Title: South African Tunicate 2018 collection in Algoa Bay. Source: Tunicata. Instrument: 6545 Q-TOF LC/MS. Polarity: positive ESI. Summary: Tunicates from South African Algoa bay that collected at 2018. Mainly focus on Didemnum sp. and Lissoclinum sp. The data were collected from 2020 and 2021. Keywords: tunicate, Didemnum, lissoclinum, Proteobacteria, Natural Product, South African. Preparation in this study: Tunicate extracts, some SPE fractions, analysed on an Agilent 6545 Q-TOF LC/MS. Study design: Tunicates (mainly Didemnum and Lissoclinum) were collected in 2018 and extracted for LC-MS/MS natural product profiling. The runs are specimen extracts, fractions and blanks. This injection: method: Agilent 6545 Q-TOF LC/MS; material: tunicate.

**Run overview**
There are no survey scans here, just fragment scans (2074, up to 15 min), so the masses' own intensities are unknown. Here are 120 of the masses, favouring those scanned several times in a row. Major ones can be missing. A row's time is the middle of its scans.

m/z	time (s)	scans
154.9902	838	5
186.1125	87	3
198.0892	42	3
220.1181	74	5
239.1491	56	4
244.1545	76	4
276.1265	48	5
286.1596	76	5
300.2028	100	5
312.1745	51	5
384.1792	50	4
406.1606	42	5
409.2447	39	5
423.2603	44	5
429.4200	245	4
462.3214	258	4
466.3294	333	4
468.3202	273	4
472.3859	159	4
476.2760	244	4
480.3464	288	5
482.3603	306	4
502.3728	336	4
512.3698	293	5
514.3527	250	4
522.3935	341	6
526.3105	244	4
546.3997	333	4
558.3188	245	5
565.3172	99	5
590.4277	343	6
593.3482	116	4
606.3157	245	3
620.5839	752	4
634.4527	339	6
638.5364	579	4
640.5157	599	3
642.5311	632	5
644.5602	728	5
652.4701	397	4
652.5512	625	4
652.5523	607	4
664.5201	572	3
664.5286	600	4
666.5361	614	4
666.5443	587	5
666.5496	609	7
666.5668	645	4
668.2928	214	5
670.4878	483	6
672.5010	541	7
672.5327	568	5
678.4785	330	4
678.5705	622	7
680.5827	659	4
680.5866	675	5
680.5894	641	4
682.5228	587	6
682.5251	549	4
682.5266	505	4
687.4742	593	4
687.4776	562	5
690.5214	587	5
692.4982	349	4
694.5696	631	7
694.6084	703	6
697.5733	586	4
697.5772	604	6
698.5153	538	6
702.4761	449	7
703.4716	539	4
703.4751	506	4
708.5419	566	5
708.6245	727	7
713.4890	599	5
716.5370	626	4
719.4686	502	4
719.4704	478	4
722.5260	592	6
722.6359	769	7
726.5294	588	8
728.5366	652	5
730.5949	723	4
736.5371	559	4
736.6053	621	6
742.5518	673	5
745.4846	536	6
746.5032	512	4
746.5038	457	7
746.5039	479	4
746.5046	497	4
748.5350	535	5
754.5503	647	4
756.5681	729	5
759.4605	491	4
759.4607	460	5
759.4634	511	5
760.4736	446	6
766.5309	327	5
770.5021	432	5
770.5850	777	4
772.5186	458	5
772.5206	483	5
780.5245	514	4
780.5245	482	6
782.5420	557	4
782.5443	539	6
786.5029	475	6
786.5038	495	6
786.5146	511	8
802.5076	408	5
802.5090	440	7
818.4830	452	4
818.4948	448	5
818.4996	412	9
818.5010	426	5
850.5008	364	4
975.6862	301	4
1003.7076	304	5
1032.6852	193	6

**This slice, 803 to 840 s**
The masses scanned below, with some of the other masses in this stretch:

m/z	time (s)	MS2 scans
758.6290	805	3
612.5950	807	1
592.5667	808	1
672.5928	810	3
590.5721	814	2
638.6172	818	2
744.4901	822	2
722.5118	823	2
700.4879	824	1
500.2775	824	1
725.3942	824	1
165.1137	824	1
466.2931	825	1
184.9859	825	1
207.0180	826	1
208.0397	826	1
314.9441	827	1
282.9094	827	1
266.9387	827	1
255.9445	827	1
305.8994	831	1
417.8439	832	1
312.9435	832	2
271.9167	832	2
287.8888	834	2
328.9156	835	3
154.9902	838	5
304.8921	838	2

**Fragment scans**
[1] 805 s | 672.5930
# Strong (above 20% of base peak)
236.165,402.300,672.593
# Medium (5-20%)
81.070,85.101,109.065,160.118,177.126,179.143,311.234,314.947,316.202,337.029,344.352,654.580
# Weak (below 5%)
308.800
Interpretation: Best ion formula, uncertain: C43H78NO4+. (p = 0.64).
Assigned peaks:
- 81.070 = C6H9+
- 85.101 = C6H13+
- 109.065 = C7H9O+
- 177.126 = C12H17O+
- 179.143 = C12H19O+
- 236.165 = C14H22NO2+
- 316.202 = C20H28O3+•
- 344.352 = C21H46NO2+
- 402.300 = C25H40NO3+
- 654.580 = C43H76NO3+ (loss of H2O)
- 672.593 = C43H78NO4+ (precursor)

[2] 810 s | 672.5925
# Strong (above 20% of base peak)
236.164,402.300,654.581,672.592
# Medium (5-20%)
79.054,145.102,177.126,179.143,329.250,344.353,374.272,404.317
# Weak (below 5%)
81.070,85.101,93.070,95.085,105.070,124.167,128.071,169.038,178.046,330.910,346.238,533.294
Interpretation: Best ion formula, uncertain: C43H78NO4+. (p = 0.64).
Assigned peaks:
- 79.054 = C6H7+
- 81.070 = C6H9+
- 85.101 = C6H13+
- 93.070 = C7H9+
- 95.085 = C7H11+
- 105.070 = C8H9+
- 128.071 = C6H10NO2+
- 145.102 = C11H13+
- 177.126 = C12H17O+
- 179.143 = C12H19O+
- 236.164 = C14H22NO2+
- 344.353 = C21H46NO2+
- 346.238 = C21H32NO3+
- 402.300 = C25H40NO3+
- 404.317 = C25H42NO3+
- 654.581 = C43H76NO3+ (loss of H2O)
- 672.592 = C43H78NO4+ (precursor)

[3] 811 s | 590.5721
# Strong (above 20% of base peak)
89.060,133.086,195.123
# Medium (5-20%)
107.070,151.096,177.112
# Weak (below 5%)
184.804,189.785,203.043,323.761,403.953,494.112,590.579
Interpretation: By mass alone: 107.070 C4H11O3+, 89.060 C4H9O2+. Possible markers: 89.060 (polyethylene glycol unit). No formula scored well. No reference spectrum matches.

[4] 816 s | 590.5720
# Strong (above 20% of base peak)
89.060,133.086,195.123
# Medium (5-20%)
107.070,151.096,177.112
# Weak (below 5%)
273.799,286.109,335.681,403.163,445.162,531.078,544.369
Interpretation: By mass alone: 107.070 C4H11O3+, 89.060 C4H9O2+. Possible markers: 89.060 (polyethylene glycol unit). No formula scored well. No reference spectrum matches.

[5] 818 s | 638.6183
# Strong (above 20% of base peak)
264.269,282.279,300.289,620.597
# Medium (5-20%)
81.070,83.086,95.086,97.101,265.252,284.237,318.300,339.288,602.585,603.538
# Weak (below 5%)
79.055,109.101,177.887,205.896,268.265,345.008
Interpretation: By mass alone: 97.101 C7H13+, 95.086 C7H11+, 83.086 C6H11+, 81.070 C6H9+. No formula scored well. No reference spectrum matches.

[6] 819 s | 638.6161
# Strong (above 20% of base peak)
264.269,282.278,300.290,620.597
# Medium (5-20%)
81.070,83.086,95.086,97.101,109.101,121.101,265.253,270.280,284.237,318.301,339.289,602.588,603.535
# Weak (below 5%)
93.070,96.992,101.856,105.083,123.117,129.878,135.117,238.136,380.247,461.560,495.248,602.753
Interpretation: By mass alone: 121.101 C9H13+, 109.101 C8H13+, 97.101 C7H13+, 95.086 C7H11+, 83.086 C6H11+, 81.070 C6H9+. No formula scored well. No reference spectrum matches.

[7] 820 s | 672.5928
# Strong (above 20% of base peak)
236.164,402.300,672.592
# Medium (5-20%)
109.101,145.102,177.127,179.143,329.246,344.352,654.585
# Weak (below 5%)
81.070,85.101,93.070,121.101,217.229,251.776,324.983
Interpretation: Best ion formula, uncertain: C43H78NO4+. (p = 0.64).
Assigned peaks:
- 81.070 = C6H9+
- 85.101 = C6H13+
- 93.070 = C7H9+
- 109.101 = C8H13+
- 121.101 = C9H13+
- 145.102 = C11H13+
- 177.127 = C12H17O+
- 179.143 = C12H19O+
- 236.164 = C14H22NO2+
- 329.246 = C22H33O2+
- 344.352 = C21H46NO2+
- 402.300 = C25H40NO3+
- 654.585 = C43H76NO3+ (loss of H2O)
- 672.592 = C43H78NO4+ (precursor)

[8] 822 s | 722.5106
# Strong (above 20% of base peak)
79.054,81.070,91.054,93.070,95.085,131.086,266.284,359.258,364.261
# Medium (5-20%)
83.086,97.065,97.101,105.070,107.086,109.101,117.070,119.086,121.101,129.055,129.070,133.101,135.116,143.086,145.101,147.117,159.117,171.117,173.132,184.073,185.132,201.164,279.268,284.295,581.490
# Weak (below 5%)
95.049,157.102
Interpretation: The ion is C41H73NO7P+. (p = 0.99). Likely class: Glycerophospholipids.
Assigned peaks:
- 79.054 = C6H7+
- 81.070 = C6H9+
- 83.086 = C6H11+
- 91.054 = C7H7+
- 93.070 = C7H9+
- 95.049 = C6H7O+
- 95.085 = C7H11+
- 97.065 = C6H9O+
- 97.101 = C7H13+
- 105.070 = C8H9+
- 107.086 = C8H11+
- 109.101 = C8H13+
- 117.070 = C9H9+
- 119.086 = C9H11+
- 121.101 = C9H13+
- 129.055 = C6H9O3+
- 129.070 = C10H9+
- 131.086 = C10H11+
- 133.101 = C10H13+
- 135.116 = C10H15+
- 143.086 = C11H11+
- 145.101 = C11H13+
- 147.117 = C11H15+
- 157.102 = C12H13+
- 159.117 = C12H15+
- 171.117 = C13H15+
- 173.132 = C13H17+
- 185.132 = C14H17+
- 201.164 = C15H21+
- 266.284 = C18H36N+
- 279.268 = C19H35O+
- 284.295 = C18H38NO+
- 359.258 = C23H35O3+

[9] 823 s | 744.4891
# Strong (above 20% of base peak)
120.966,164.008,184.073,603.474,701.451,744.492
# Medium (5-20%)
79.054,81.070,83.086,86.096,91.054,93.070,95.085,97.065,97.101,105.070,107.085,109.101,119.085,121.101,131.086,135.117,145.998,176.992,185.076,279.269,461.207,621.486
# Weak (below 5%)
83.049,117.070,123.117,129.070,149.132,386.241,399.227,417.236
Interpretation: The ion is C41H72NNaO7P+. (p = 0.96). Likely class: Glycerophospholipids.
Assigned peaks:
- 79.054 = C6H7+
- 81.070 = C6H9+
- 83.049 = C5H7O+
- 83.086 = C6H11+
- 86.096 = C5H12N+
- 91.054 = C7H7+
- 93.070 = C7H9+
- 95.085 = C7H11+
- 97.065 = C6H9O+
- 97.101 = C7H13+
- 105.070 = C8H9+
- 107.085 = C8H11+
- 109.101 = C8H13+
- 119.085 = C9H11+
- 121.101 = C9H13+
- 131.086 = C10H11+
- 135.117 = C10H15+
- 145.998 = C2H6NNaO3P+
- 149.132 = C11H17+
- 164.008 = C2H8NNaO4P+
- 176.992 = C3H7NaO5P+
- 279.269 = C19H35O+
- 386.241 = C18H38NNaO4P+
- 417.236 = C19H39NaO6P+
- 461.207 = C23H35NaO6P+
- 603.474 = C39H64NaO3+ (loss of C2H8NO4P)
- 701.451 = C39H67NaO7P+ (loss of C2H5N)
- 744.492 = C41H72NNaO7P+ (precursor)

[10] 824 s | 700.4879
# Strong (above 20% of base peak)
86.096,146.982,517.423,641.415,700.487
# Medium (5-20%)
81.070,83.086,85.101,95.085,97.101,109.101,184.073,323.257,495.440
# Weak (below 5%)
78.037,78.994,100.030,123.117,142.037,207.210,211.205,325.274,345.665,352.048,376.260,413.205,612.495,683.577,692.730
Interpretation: [M+Na]+ of C36H72NO8P. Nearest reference: PC 28:0; the fit is partial. Only the total of carbons and double bonds is known. (phosphatidylcholine).
Assigned peaks:
- 81.070 = C6H9+
- 83.086 = C6H11+
- 85.101 = C6H13+
- 86.096 = C5H12N+
- 95.085 = C7H11+
- 97.101 = C7H13+
- 109.101 = C8H13+
- 123.117 = C9H15+
- 146.982 = C2H5NaO4P+
- 211.205 = C14H27O+
- 413.205 = C19H35NaO6P+
- 700.487 = C36H72NNaO8P+ (precursor)

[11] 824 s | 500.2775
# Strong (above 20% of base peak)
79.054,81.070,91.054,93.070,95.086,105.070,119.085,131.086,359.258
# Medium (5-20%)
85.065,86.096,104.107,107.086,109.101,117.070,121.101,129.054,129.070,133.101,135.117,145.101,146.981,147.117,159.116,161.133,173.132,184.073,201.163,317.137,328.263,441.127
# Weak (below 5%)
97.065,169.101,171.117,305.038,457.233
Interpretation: The ion is C25H43NO7P+. (p = 1.00). Likely class: Glycerophospholipids.
Assigned peaks:
- 79.054 = C6H7+
- 81.070 = C6H9+
- 85.065 = C5H9O+
- 86.096 = C5H12N+
- 91.054 = C7H7+
- 93.070 = C7H9+
- 95.086 = C7H11+
- 97.065 = C6H9O+
- 104.107 = C5H14NO+
- 105.070 = C8H9+
- 107.086 = C8H11+
- 109.101 = C8H13+
- 117.070 = C9H9+
- 119.085 = C9H11+
- 121.101 = C9H13+
- 129.054 = C6H9O3+
- 129.070 = C10H9+
- 131.086 = C10H11+
- 133.101 = C10H13+
- 135.117 = C10H15+
- 145.101 = C11H13+
- 147.117 = C11H15+
- 159.116 = C12H15+
- 161.133 = C12H17+
- 169.101 = C13H13+
- 171.117 = C13H15+
- 173.132 = C13H17+
- 201.163 = C15H21+
- 317.137 = C14H24NO5P+•
- 328.263 = C22H34NO+ (loss of C3H9O6P)
- 359.258 = C23H35O3+ (loss of C2H8NO4P)
- 457.233 = C23H38O7P+ (loss of C2H5N)

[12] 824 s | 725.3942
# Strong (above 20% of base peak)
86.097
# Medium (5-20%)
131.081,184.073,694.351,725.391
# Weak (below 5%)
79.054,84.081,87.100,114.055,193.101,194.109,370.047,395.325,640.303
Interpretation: Precursor loses CH5N to 694.351. By mass alone: 131.081 C5H11N2O2+, 86.097 C5H12N+. No formula scored well. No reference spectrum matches.

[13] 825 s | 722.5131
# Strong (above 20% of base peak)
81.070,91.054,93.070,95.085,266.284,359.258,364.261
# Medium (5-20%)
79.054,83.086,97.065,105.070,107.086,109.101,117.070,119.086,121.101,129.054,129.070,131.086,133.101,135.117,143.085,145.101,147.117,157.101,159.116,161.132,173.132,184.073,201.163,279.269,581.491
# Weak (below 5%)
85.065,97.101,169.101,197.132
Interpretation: The ion is C41H73NO7P+. (p = 1.00). Likely class: Glycerophospholipids.
Assigned peaks:
- 79.054 = C6H7+
- 81.070 = C6H9+
- 83.086 = C6H11+
- 91.054 = C7H7+
- 93.070 = C7H9+
- 95.085 = C7H11+
- 97.065 = C6H9O+
- 105.070 = C8H9+
- 107.086 = C8H11+
- 109.101 = C8H13+
- 117.070 = C9H9+
- 119.086 = C9H11+
- 121.101 = C9H13+
- 129.054 = C6H9O3+
- 129.070 = C10H9+
- 131.086 = C10H11+
- 133.101 = C10H13+
- 135.117 = C10H15+
- 143.085 = C11H11+
- 145.101 = C11H13+
- 147.117 = C11H15+
- 157.101 = C12H13+
- 159.116 = C12H15+
- 161.132 = C12H17+
- 173.132 = C13H17+
- 201.163 = C15H21+
- 266.284 = C18H36N+
- 279.269 = C19H35O+
- 359.258 = C23H35O3+
- 581.491 = C39H65O3+ (loss of C2H8NO4P)

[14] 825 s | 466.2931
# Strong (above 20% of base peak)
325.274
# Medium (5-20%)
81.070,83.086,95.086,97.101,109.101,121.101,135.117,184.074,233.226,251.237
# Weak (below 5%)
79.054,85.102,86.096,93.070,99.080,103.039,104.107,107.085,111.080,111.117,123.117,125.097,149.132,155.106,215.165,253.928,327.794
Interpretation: The ion is C22H45NO7P+. (p = 1.00). Likely class: Glycerophospholipids.
Assigned peaks:
- 81.070 = C6H9+
- 83.086 = C6H11+
- 86.096 = C5H12N+
- 93.070 = C7H9+
- 95.086 = C7H11+
- 97.101 = C7H13+
- 109.101 = C8H13+
- 111.117 = C8H15+
- 121.101 = C9H13+
- 135.117 = C10H15+
- 233.226 = C17H29+
- 251.237 = C17H31O+
- 325.274 = C20H37O3+ (loss of C2H8NO4P)

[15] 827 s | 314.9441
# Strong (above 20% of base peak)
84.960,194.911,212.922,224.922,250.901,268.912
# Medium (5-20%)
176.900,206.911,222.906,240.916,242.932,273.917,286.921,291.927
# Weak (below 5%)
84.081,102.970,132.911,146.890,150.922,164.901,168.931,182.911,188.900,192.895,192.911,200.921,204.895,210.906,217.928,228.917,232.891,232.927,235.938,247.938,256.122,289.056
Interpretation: Reads as inorganic or metal-containing ion. (p = 0.80)

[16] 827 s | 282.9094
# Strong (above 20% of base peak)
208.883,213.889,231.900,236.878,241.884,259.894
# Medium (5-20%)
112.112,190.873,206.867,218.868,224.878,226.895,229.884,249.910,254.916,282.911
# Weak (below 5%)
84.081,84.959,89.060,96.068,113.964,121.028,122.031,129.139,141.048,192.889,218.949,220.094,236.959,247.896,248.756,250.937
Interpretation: Reads as inorganic or metal-containing ion. (p = 0.80)

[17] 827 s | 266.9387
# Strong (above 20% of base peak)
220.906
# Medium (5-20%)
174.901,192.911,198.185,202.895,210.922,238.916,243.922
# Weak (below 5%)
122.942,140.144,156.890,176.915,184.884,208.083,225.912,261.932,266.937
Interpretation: Reads as inorganic or metal-containing ion. (p = 0.80)

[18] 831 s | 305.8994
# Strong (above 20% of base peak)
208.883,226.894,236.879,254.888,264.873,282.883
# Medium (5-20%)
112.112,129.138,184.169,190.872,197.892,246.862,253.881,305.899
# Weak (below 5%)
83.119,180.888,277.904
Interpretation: Reads as inorganic or metal-containing ion. (p = 0.80)

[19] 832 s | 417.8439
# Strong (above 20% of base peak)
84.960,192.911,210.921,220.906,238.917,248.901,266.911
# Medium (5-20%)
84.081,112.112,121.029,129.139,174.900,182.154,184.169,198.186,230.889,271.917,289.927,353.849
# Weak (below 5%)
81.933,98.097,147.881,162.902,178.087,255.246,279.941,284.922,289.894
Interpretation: Reads as inorganic or metal-containing ion. (p = 0.80)

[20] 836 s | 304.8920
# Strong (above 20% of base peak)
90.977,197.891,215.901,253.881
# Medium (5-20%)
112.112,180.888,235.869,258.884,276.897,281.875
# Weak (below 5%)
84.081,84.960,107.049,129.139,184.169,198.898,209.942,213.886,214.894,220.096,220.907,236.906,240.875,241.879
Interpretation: Reads as inorganic or metal-containing ion. (p = 0.80)

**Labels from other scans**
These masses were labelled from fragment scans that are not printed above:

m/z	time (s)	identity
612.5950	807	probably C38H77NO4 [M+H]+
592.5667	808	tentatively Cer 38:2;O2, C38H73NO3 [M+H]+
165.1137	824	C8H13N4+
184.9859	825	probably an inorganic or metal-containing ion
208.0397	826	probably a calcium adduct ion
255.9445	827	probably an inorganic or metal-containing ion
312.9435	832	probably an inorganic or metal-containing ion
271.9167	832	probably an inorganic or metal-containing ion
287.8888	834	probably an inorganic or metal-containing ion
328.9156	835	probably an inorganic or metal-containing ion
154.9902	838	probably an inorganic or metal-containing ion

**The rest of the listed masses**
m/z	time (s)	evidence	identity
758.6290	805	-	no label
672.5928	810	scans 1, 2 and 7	tentatively C43H78NO4+
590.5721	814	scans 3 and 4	no label
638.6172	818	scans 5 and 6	no label
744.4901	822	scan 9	C41H72NNaO7P+
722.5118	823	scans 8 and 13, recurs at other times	C41H73NO7P+ (perhaps background, or a peak's tail)
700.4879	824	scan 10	tentatively PC 28:0 or an isomer, C36H72NO8P [M+Na]+
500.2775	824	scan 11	C25H43NO7P+
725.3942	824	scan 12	no label
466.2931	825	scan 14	C22H45NO7P+
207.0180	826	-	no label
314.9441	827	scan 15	probably an inorganic or metal-containing ion
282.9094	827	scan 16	probably an inorganic or metal-containing ion
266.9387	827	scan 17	probably an inorganic or metal-containing ion
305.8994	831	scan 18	probably an inorganic or metal-containing ion
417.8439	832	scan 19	probably an inorganic or metal-containing ion
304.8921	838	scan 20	probably an inorganic or metal-containing ion